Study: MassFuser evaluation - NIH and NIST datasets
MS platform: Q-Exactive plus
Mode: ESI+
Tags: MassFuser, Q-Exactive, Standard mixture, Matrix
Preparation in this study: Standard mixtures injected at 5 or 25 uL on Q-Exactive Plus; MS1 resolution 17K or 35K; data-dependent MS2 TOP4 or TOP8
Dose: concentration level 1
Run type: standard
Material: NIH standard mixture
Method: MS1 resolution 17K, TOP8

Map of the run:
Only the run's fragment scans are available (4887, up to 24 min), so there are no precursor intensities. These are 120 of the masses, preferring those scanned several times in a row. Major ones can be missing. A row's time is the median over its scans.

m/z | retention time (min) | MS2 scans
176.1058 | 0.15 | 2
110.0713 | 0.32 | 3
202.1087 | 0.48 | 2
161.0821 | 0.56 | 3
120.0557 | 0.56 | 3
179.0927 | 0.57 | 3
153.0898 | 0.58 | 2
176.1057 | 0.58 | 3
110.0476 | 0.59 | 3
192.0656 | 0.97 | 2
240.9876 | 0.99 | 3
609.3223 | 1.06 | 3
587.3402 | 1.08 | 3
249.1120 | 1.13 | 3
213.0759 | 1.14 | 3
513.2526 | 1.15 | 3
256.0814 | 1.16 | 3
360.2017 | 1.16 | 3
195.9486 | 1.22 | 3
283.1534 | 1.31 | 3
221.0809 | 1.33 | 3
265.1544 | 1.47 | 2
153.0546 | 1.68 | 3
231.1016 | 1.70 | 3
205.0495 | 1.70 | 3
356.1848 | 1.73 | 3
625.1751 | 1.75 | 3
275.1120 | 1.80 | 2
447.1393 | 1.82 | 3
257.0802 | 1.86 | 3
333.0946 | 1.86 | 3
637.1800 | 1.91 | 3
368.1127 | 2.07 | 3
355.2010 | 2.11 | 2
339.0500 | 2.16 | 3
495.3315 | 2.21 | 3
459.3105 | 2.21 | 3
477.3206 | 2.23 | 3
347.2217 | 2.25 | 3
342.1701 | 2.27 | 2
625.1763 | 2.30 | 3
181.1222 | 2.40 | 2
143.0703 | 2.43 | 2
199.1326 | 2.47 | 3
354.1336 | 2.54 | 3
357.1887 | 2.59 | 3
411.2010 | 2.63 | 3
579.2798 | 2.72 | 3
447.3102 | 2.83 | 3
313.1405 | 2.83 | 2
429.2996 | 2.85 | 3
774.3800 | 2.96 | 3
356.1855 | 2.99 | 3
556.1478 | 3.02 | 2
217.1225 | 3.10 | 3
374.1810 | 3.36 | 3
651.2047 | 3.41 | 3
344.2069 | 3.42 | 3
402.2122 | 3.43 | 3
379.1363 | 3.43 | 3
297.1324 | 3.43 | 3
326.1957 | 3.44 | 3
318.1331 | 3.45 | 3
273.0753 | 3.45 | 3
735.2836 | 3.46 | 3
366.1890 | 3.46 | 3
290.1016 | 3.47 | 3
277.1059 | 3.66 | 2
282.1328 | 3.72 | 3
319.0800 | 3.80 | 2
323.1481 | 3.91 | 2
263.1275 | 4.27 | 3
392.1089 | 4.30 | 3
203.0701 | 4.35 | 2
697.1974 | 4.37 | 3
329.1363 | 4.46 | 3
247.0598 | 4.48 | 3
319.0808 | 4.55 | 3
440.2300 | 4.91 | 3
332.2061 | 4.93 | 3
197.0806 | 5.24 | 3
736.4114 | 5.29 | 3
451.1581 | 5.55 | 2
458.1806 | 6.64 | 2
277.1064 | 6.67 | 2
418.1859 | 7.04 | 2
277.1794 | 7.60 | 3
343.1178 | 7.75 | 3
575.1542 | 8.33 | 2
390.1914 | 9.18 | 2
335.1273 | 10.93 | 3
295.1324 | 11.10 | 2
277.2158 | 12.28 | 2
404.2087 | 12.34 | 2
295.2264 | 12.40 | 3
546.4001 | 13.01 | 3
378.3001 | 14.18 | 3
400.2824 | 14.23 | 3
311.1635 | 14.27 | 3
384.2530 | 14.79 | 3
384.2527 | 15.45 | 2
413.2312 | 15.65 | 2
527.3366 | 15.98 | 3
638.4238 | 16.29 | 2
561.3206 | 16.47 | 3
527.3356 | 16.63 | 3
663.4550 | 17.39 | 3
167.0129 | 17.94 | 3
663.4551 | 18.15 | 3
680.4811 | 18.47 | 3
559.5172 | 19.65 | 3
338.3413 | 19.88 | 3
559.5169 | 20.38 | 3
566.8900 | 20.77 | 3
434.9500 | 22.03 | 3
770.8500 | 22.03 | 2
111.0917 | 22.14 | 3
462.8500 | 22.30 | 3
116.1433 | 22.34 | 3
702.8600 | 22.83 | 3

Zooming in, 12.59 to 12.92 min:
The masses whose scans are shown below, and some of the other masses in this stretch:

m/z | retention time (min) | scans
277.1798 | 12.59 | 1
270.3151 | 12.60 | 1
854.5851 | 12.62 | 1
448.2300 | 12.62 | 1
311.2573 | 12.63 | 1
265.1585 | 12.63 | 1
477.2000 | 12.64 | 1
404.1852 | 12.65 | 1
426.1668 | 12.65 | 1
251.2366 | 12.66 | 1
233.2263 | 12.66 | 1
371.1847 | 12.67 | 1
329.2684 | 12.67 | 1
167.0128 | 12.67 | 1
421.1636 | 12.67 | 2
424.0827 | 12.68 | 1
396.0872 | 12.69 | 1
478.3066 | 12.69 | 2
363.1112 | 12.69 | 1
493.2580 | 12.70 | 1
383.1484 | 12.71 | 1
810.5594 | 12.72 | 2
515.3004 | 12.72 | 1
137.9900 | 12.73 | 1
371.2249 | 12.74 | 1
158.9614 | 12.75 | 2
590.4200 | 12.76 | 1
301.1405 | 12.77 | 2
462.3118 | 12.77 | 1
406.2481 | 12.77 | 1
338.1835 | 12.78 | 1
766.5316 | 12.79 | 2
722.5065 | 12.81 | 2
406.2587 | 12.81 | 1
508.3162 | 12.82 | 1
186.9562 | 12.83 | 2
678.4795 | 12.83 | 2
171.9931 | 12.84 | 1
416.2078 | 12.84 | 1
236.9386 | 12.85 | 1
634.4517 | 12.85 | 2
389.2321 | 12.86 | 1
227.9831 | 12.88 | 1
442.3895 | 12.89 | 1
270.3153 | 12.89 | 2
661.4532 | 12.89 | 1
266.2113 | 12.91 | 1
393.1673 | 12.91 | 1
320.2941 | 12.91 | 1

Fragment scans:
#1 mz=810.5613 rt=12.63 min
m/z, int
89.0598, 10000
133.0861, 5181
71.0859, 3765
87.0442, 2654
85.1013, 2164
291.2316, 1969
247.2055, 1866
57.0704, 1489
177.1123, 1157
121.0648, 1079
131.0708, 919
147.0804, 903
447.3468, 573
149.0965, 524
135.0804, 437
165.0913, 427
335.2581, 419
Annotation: [M+NH4]+ of C41H76O14; a weak lead is CCCCCCCCCc1ccc(OCCOCCOCCOCCOCCOCCOCCOCCOCCOCCOCCOCCOCCO)cc1 or something close to it. (p = 0.52).
Ranked candidates for C41H76O14 [M+NH4]+: CCCCCCCCCc1ccc(OCCOCCOCCOCCOCCOCCOCCOCCOCCOCCOCCOCCOCCO)cc1 0.23; CCCCCCC(C)(C)c1ccc(OCCOCCOCCOCCOCCOCCOCCOCCOCCOCCOCCOCCOCCO)cc1 0.05; CCC(C)CCC(CC)c1ccc(OCCOCCOCCOCCOCCOCCOCCOCCOCCOCCOCCOCCOCCO)cc1 0.05; CCCCCC(C)(CC)c1ccc(OCCOCCOCCOCCOCCOCCOCCOCCOCCOCCOCCOCCOCCO)cc1 0.03; other 0.64
Peak formulas, by exact mass: 57.0704 C4H9+; 71.0859 C5H11+; 85.1013 C6H13+; 87.0442 C4H7O2+; 89.0598 C4H9O2+; 121.0648 C8H9O+; 131.0708 C6H11O3+; 133.0861 C6H13O3+; 135.0804 C9H11O+; 147.0804 C10H11O+; 149.0965 C10H13O+; 165.0913 C10H13O2+; 177.1123 C8H17O4+; 247.2055 C17H27O+; 291.2316 C19H31O2+; 335.2581 C21H35O3+

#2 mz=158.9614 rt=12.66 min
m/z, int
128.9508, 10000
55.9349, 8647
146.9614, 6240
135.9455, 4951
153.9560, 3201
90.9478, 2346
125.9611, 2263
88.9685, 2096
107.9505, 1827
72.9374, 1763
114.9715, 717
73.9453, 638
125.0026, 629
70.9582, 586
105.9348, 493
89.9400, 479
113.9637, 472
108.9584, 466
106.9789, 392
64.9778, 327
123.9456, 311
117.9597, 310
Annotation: Likely salt cluster ion. (p = 0.80)

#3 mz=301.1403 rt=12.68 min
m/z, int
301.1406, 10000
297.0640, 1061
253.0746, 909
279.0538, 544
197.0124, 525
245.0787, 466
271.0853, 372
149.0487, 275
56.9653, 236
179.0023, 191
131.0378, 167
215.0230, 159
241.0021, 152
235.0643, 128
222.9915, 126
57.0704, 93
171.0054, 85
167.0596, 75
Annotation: Ion formula C16H22NaO4+; adduct and structure open. This ion alone may not settle the call.

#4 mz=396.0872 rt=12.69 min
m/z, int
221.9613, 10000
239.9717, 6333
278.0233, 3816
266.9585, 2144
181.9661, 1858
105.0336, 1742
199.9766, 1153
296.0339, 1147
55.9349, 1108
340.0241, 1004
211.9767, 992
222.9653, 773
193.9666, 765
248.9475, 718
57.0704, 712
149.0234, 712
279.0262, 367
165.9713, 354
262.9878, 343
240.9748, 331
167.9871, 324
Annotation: Likely inorganic or metal-containing ion. (p = 0.80)

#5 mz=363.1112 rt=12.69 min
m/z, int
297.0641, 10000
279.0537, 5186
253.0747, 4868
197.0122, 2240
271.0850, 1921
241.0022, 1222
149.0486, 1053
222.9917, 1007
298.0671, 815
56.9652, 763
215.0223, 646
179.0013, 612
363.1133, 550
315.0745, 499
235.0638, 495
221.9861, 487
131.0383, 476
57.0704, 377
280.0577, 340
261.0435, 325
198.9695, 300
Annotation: Likely metal adduct ion. (p = 0.76)

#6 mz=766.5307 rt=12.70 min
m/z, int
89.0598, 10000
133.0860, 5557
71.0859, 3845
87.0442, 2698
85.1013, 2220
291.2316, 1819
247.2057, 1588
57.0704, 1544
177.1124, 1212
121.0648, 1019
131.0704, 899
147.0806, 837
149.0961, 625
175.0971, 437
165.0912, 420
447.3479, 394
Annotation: [M+NH4]+ of C39H72O13; a weak lead is CCCCCCCCCc1ccc(OCCOCCOCCOCCOCCOCCOCCOCCOCCOCCOCCOCCO)cc1 or something close to it. (p = 0.52).
Ranked candidates for C39H72O13 [M+NH4]+: CCCCCCCCCc1ccc(OCCOCCOCCOCCOCCOCCOCCOCCOCCOCCOCCOCCO)cc1 0.33; CCCCCCC(C)(C)c1ccc(OCCOCCOCCOCCOCCOCCOCCOCCOCCOCCOCCOCCO)cc1 0.04; other 0.63
Peak formulas, by exact mass: 57.0704 C4H9+; 71.0859 C5H11+; 85.1013 C6H13+; 87.0442 C4H7O2+; 89.0598 C4H9O2+; 121.0648 C8H9O+; 131.0704 C6H11O3+; 133.0860 C6H13O3+; 147.0806 C10H11O+; 149.0961 C10H13O+; 165.0912 C10H13O2+; 175.0971 C8H15O4+; 177.1124 C8H17O4+; 247.2057 C17H27O+; 291.2316 C19H31O2+

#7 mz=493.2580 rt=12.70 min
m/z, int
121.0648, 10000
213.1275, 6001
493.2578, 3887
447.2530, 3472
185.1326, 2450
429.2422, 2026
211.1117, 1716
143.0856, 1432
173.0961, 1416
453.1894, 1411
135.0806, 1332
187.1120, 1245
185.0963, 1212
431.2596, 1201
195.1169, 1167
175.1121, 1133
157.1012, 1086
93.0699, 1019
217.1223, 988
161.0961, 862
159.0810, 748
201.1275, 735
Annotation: Ion C30H37O6+, likely [M+H]+ of C30H36O6; structure open. (p = 0.77).
Ranked candidates for C30H36O6 [M+H]+: C=C1C(=O)OC2C3=C(C4CC3(C)C3(C4)C(=O)OC4C5C(C)=CCC56OC6(C)CCC43)C(C)(O)CCC12 0.16; C=C1C(=O)OC2C1CCC(C)(O)C13C=CC(C)(C21)C1(C3)C(=O)OC2CC(C)C3CC(=O)C(C)=C3CC21 (in silico) 0.03; other 0.81
Peak formulas, by exact mass: 93.0699 C7H9+; 121.0648 C8H9O+; 135.0806 C9H11O+; 143.0856 C11H11+; 157.1012 C12H13+; 159.0810 C11H11O+; 161.0961 C11H13O+; 173.0961 C12H13O+; 175.1121 C12H15O+; 185.0963 C13H13O+; 185.1326 C14H17+; 187.1120 C13H15O+; 195.1169 C15H15+; 201.1275 C14H17O+; 211.1117 C15H15O+; 213.1275 C15H17O+; 217.1223 C14H17O2+; 429.2422 C29H33O3+ (CH2O2 + H2O lost); 431.2596 C29H35O3+ (CH2O3 lost); 447.2530 C29H35O4+ (CH2O2 lost); 493.2578 C30H37O6+ precursor

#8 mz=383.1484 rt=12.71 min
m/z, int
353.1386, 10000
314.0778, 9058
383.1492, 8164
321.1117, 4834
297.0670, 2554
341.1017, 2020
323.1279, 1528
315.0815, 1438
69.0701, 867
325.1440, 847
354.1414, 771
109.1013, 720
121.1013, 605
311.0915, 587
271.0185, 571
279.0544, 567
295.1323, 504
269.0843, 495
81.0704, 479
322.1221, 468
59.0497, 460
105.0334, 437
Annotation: Ion formula C22H23O6+; adduct and structure open. (p = 1.00). Likely class: Tannins.
Ranked candidates for C22H24O7 [M+H-H2O]+: Gomisin R, COc1c2c(cc3c1-c1c(cc4c(c1OC)OCO4)C(O)C(C)C(C)C3)OCO2 0.15; other 0.85
Peak formulas, by exact mass: 59.0497 C3H7O+; 69.0701 C5H9+; 81.0704 C6H9+; 105.0334 C7H5O+; 109.1013 C8H13+; 121.1013 C9H13+; 295.1323 C19H19O3+ (C3H4O3 lost); 311.0915 C18H15O5+ (C4H8O lost); 314.0778 C17H14O6+•; 321.1117 C20H17O4+ (C2H6O2 lost); 323.1279 C20H19O4+ (C2H4O2 lost); 325.1440 C20H21O4+ (C2H2O2 lost); 341.1017 C19H17O6+ (C3H6 lost); 353.1386 C21H21O5+ (CH2O lost); 383.1492 C22H23O6+ precursor

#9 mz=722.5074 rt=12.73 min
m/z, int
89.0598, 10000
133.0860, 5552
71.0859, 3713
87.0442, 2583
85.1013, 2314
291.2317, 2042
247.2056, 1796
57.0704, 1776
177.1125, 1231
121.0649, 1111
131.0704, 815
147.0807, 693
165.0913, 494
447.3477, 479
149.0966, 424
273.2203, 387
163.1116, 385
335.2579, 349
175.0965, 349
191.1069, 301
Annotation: [M+NH4]+ of C37H68O12; a weak lead is CCCCCCCCCc1ccc(OCCOCCOCCOCCOCCOCCOCCOCCOCCOCCOCCO)cc1 or something close to it. (p = 0.53). Likely class: Phenol ethers.
Ranked candidates for C37H68O12 [M+NH4]+: CCCCCCCCCc1ccc(OCCOCCOCCOCCOCCOCCOCCOCCOCCOCCOCCO)cc1 0.37; CCCCCCC(C)(C)c1ccc(OCCOCCOCCOCCOCCOCCOCCOCCOCCOCCOCCO)cc1 0.11; CCC(C)CCC(CC)c1ccc(OCCOCCOCCOCCOCCOCCOCCOCCOCCOCCOCCO)cc1 0.06; other 0.46
Peak formulas, by exact mass: 57.0704 C4H9+; 71.0859 C5H11+; 85.1013 C6H13+; 87.0442 C4H7O2+; 89.0598 C4H9O2+; 121.0649 C8H9O+; 131.0704 C6H11O3+; 133.0860 C6H13O3+; 147.0807 C10H11O+; 149.0966 C10H13O+; 165.0913 C10H13O2+; 177.1125 C8H17O4+; 247.2056 C17H27O+; 291.2317 C19H31O2+

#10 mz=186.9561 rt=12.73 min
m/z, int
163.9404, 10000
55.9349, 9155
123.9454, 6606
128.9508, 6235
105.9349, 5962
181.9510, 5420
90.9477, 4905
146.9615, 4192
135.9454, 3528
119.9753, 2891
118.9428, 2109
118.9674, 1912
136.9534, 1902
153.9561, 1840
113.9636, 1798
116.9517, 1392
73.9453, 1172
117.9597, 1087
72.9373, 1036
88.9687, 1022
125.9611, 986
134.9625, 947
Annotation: Likely inorganic or metal-containing ion. (p = 0.80)

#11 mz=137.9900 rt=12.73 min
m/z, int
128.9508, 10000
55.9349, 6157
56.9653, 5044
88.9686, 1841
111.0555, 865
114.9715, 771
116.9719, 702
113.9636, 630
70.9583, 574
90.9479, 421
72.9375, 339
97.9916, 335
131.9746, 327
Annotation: Likely inorganic or metal-containing ion. (p = 0.80)

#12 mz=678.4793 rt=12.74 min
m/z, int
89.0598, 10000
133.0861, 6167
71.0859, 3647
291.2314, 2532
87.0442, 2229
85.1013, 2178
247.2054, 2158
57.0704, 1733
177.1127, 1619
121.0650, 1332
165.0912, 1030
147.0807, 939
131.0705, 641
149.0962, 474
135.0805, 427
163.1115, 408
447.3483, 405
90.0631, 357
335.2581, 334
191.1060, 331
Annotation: [M+NH4]+ of C35H64O11; a weak lead is CCCCCCCCCc1ccc(OCCOCCOCCOCCOCCOCCOCCOCCOCCOCCO)cc1 or something close to it. (p = 0.52).
Ranked candidates for C35H64O11 [M+NH4]+: CCCCCCCCCc1ccc(OCCOCCOCCOCCOCCOCCOCCOCCOCCOCCO)cc1 0.18; CCCCCCC(C)(C)c1ccc(OCCOCCOCCOCCOCCOCCOCCOCCOCCOCCO)cc1 0.14; CC(C)CC(C)CC(C)c1ccc(OCCOCCOCCOCCOCCOCCOCCOCCOCCOCCO)cc1 0.06; other 0.62
Peak formulas, by exact mass: 57.0704 C4H9+; 71.0859 C5H11+; 85.1013 C6H13+; 87.0442 C4H7O2+; 89.0598 C4H9O2+; 121.0650 C8H9O+; 131.0705 C6H11O3+; 133.0861 C6H13O3+; 135.0805 C9H11O+; 147.0807 C10H11O+; 149.0962 C10H13O+; 163.1115 C11H15O+; 165.0912 C10H13O2+; 177.1127 C8H17O4+; 247.2054 C17H27O+; 291.2314 C19H31O2+

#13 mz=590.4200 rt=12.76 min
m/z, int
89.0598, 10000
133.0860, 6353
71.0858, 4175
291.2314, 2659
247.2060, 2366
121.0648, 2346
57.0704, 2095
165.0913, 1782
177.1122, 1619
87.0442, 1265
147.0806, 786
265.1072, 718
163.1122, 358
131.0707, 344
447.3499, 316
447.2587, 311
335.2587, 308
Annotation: By mass alone: 133.0860 C6H13O3+, 89.0598 C4H9O2+, 87.0442 C4H7O2+, 71.0858 C5H11+, 57.0704 C4H9+. Formula: undetermined. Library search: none.

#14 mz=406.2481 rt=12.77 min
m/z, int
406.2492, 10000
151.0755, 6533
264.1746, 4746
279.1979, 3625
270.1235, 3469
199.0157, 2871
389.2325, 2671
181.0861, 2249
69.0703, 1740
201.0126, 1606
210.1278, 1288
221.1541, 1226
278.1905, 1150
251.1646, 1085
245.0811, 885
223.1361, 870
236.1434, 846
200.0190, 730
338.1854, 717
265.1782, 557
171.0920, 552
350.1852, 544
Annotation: Ion C25H32N3O2+, likely [M+H]+ of C25H31N3O2; structure open. This scan alone may not settle the call. (p = 0.90).
Peak formulas, by exact mass: 69.0703 C5H9+; 151.0755 C9H11O2+; 171.0920 C11H11N2+; 210.1278 C15H16N+; 221.1541 C14H21O2+; 223.1361 C16H17N+•; 236.1434 C17H18N+; 264.1746 C19H22N+; 270.1235 C15H16N3O2+; 278.1905 C20H24N+; 279.1979 C20H25N+•; 338.1854 C20H24N3O2+ (C5H8 lost); 350.1852 C21H24N3O2+ (C4H8 lost); 406.2492 C25H32N3O2+ precursor

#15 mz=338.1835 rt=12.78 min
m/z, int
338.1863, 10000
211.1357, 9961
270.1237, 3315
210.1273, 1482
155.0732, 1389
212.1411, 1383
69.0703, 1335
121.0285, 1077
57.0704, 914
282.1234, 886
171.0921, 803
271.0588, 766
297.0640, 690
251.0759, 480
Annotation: Ion C20H24N3O2+, likely [M+H]+ of C20H23N3O2; structure open. (p = 0.79).
Peak formulas, by exact mass: 57.0704 C4H9+; 69.0703 C5H9+; 121.0285 C7H5O2+; 155.0732 C11H9N+•; 171.0921 C11H11N2+; 210.1273 C15H16N+; 211.1357 C15H17N+•; 270.1237 C15H16N3O2+ (C5H8 lost); 282.1234 C16H16N3O2+ (C4H8 lost); 338.1863 C20H24N3O2+ precursor

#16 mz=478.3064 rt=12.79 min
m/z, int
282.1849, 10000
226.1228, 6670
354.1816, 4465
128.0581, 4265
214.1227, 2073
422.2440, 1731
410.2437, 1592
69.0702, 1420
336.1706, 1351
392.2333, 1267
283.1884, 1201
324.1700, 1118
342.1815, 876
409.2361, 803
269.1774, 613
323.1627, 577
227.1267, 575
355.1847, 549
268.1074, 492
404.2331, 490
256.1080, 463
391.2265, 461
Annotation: Ion C29H40N3O3+, likely [M+H]+ of C29H39N3O3; structure open. (p = 0.99).
Peak formulas, by exact mass: 69.0702 C5H9+; 214.1227 C14H16NO+; 226.1228 C15H16NO+; 256.1080 C14H14N3O2+; 268.1074 C15H14N3O2+; 282.1849 C19H24NO+; 324.1700 C19H22N3O2+; 336.1706 C20H22N3O2+; 342.1815 C19H24N3O3+; 354.1816 C20H24N3O3+; 391.2265 C26H31O3+ (C3H9N3 lost); 392.2333 C24H30N3O2+ (C5H10O lost); 404.2331 C25H30N3O2+ (C4H10O lost); 410.2437 C24H32N3O3+ (C5H8 lost); 422.2440 C25H32N3O3+ (C4H8 lost)

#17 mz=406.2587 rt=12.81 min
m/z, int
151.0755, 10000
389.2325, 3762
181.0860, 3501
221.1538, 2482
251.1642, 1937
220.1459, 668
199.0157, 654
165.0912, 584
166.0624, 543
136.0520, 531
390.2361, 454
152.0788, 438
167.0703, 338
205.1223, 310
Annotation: Likely COc1ccc(CC(C)C(C)Cc2cc(OC)c(OC)c(OC)c2)cc1OC (C23H32O5, [M+NH4]+). (p = 0.75). Likely class: Dibenzylbutane lignans.
Ranked candidates for C23H32O5 [M+NH4]+: COc1ccc(CC(C)C(C)Cc2cc(OC)c(OC)c(OC)c2)cc1OC 0.75; other 0.25
Peak formulas, by exact mass: 151.0755 C9H11O2+ (*Cc1ccc(OC)c(OC)c1); 165.0912 C10H13O2+; 181.0860 C10H13O3+ (*Cc1cc(OC)c(OC)c(OC)c1); 221.1538 C14H21O2+ (*CC(C)C(C)Cc1ccc(OC)c(OC)c1); 251.1642 C15H23O3+ (*CC(C)C(C)Cc1cc(OC)c(OC)c(OC)c1); 389.2325 C23H33O5+ (NH3 lost)

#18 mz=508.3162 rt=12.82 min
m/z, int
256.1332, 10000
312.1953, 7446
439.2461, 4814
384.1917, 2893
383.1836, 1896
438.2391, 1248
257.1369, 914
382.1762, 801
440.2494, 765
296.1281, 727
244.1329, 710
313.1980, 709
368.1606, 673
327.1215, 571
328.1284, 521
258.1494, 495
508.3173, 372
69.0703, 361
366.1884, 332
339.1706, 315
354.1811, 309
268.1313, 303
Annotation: Candidate ion formulas, none certain: C30H42N3O4+, score 0.18. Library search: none.

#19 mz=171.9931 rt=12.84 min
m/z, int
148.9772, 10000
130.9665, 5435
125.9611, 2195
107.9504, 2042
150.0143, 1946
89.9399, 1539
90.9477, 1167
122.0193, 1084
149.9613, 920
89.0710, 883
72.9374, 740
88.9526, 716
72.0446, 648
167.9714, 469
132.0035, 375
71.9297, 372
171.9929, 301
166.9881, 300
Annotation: Likely inorganic or metal-containing ion. (p = 0.80)

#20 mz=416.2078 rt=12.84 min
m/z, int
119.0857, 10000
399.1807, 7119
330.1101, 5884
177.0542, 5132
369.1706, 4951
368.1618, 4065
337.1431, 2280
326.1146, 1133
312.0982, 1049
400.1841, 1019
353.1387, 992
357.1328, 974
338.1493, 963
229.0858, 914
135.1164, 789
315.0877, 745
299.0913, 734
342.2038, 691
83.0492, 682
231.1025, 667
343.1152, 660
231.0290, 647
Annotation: Mass differences fit NH3 to 399.1807. Candidate ion formulas, none certain: C23H30NO6+, score 0.61. The first would be C23H26O6 as [M+NH4]+. Assuming C23H30NO6+: assigned product ions: 399.1807 C23H27O6+, 369.1706 C22H25O5+, 357.1328 C20H21O6+, 353.1387 C21H21O5+, 337.1431 C21H21O4+, 315.0877 C17H15O6+, 299.0913 C17H15O5+, 231.1025 C14H15O3+, 231.0290 C12H7O5+, 229.0858 C14H13O3+, 177.0542 C10H9O3+, 135.1164 C10H15+, 119.0857 C9H11+, 83.0492 C5H7O+. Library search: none.

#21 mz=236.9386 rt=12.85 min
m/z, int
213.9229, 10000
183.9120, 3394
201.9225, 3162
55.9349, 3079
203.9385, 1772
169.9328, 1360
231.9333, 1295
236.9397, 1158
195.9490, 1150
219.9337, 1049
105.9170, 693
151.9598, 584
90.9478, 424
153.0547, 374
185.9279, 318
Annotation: Likely inorganic or metal-containing ion. (p = 0.80)

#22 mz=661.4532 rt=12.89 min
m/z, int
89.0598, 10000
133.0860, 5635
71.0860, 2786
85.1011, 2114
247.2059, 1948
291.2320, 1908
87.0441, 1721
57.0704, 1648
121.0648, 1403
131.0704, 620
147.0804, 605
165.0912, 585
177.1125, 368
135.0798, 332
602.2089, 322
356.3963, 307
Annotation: Comes out with scan 12, and the two masses fit one molecule, C35H64O11, as [M+NH4]+ there and [M+H]+ here. [M+H]+ of C35H64O11; a weak lead is CCCCCCCCCc1ccc(OCCOCCOCCOCCOCCOCCOCCOCCOCCOCCO)cc1 or something close to it. (p = 0.52). Likely class: Phenol ethers.
Ranked candidates for C35H64O11 [M+H]+: CCCCCCCCCc1ccc(OCCOCCOCCOCCOCCOCCOCCOCCOCCOCCO)cc1 0.33; CC(C)CC(C)CC(C)c1ccc(OCCOCCOCCOCCOCCOCCOCCOCCOCCOCCO)cc1 0.08; CC(C)C(C)CC(C)(C)c1ccc(OCCOCCOCCOCCOCCOCCOCCOCCOCCOCCO)cc1 0.06; CCCCCCC(C)(C)c1ccc(OCCOCCOCCOCCOCCOCCOCCOCCOCCOCCO)cc1 0.04; CCCCCCCCCc1ccccc1OCCOCCOCCOCCOCCOCCOCCOCCOCCOCCO 0.03; other 0.46
Peak formulas, by exact mass: 57.0704 C4H9+; 71.0860 C5H11+; 85.1011 C6H13+; 87.0441 C4H7O2+; 89.0598 C4H9O2+; 121.0648 C8H9O+; 131.0704 C6H11O3+; 133.0860 C6H13O3+; 147.0804 C10H11O+; 165.0912 C10H13O2+; 247.2059 C17H27O+; 291.2320 C19H31O2+

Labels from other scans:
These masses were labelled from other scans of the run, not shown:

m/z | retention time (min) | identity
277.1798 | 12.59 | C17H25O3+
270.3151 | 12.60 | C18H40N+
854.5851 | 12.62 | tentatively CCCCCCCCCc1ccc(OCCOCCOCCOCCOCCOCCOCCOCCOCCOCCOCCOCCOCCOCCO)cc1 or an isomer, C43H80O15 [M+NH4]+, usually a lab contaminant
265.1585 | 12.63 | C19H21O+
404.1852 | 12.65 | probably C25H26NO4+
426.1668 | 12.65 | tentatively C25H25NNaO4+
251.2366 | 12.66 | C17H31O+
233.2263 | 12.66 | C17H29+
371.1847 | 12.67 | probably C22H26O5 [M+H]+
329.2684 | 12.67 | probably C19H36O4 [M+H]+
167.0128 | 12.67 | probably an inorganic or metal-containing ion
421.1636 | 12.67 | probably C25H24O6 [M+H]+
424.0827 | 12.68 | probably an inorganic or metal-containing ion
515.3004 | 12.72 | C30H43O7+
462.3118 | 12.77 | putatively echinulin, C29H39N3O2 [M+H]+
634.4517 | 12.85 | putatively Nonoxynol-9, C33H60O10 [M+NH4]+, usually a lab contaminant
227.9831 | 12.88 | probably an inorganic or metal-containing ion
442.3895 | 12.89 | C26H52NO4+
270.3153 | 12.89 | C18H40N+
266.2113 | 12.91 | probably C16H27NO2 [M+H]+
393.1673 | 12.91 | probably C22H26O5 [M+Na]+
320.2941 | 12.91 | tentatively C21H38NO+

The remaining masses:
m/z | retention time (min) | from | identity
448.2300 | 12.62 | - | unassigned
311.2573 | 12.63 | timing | probably [M+H-H2O]+ of the molecule that gives 329.2684 (C19H36O4)
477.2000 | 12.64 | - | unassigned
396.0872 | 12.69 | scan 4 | probably an inorganic or metal-containing ion
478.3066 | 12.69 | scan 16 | probably C29H39N3O3 [M+H]+
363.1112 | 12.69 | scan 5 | probably a metal adduct ion
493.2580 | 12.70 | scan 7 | probably C30H36O6 [M+H]+
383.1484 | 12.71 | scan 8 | C22H23O6+
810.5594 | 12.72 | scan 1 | tentatively CCCCCCCCCc1ccc(OCCOCCOCCOCCOCCOCCOCCOCCOCCOCCOCCOCCOCCO)cc1 or an isomer, C41H76O14 [M+NH4]+, usually a lab contaminant
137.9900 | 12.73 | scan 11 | probably an inorganic or metal-containing ion
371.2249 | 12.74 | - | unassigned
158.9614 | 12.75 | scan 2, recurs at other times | probably a salt cluster ion (perhaps background, or a peak's tail)
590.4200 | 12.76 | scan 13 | unassigned
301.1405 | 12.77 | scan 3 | probably C16H22NaO4+
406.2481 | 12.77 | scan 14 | probably C25H31N3O2 [M+H]+
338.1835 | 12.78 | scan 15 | probably C20H23N3O2 [M+H]+
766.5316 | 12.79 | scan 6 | tentatively CCCCCCCCCc1ccc(OCCOCCOCCOCCOCCOCCOCCOCCOCCOCCOCCOCCO)cc1 or an isomer, C39H72O13 [M+NH4]+, usually a lab contaminant
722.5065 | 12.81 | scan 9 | tentatively CCCCCCCCCc1ccc(OCCOCCOCCOCCOCCOCCOCCOCCOCCOCCOCCO)cc1 or an isomer, C37H68O12 [M+NH4]+, usually a lab contaminant
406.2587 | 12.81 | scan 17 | likely COc1ccc(CC(C)C(C)Cc2cc(OC)c(OC)c(OC)c2)cc1OC, C23H32O5 [M+NH4]+
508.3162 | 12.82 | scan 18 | unassigned
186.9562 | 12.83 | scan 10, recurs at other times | probably an inorganic or metal-containing ion (perhaps background, or a peak's tail)
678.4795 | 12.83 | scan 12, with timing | probably [M+NH4]+ of the molecule that gives 661.4532 (C35H64O11), usually a lab contaminant
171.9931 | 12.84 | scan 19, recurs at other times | probably an inorganic or metal-containing ion (perhaps background, or a peak's tail)
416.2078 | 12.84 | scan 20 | unassigned
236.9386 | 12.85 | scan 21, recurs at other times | probably an inorganic or metal-containing ion (perhaps background, or a peak's tail)
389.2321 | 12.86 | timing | probably [M+H]+ of the molecule that gives 406.2587 (likely COc1ccc(CC(C)C(C)Cc2cc(OC)c(OC)c(OC)c2)cc1OC)
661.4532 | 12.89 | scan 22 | tentatively CCCCCCCCCc1ccc(OCCOCCOCCOCCOCCOCCOCCOCCOCCOCCO)cc1 or an isomer, C35H64O11 [M+H]+, usually a lab contaminant

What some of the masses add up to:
- At 12.67 min, 2 masses probably come from one molecule, C19H36O4: 329.2684 [M+H]+ and 311.2573 [M+H-H2O]+.
- At 12.81 min, 2 masses probably come from one molecule, likely COc1ccc(CC(C)C(C)Cc2cc(OC)c(OC)c(OC)c2)cc1OC (C23H32O5): 406.2587 [M+NH4]+ and 389.2321 [M+H]+.
- At 12.89 min, 2 masses probably come from one molecule, tentatively CCCCCCCCCc1ccc(OCCOCCOCCOCCOCCOCCOCCOCCOCCOCCO)cc1 or an isomer (C35H64O11), usually a lab contaminant: 661.4532 [M+H]+ and 678.4795 [M+NH4]+.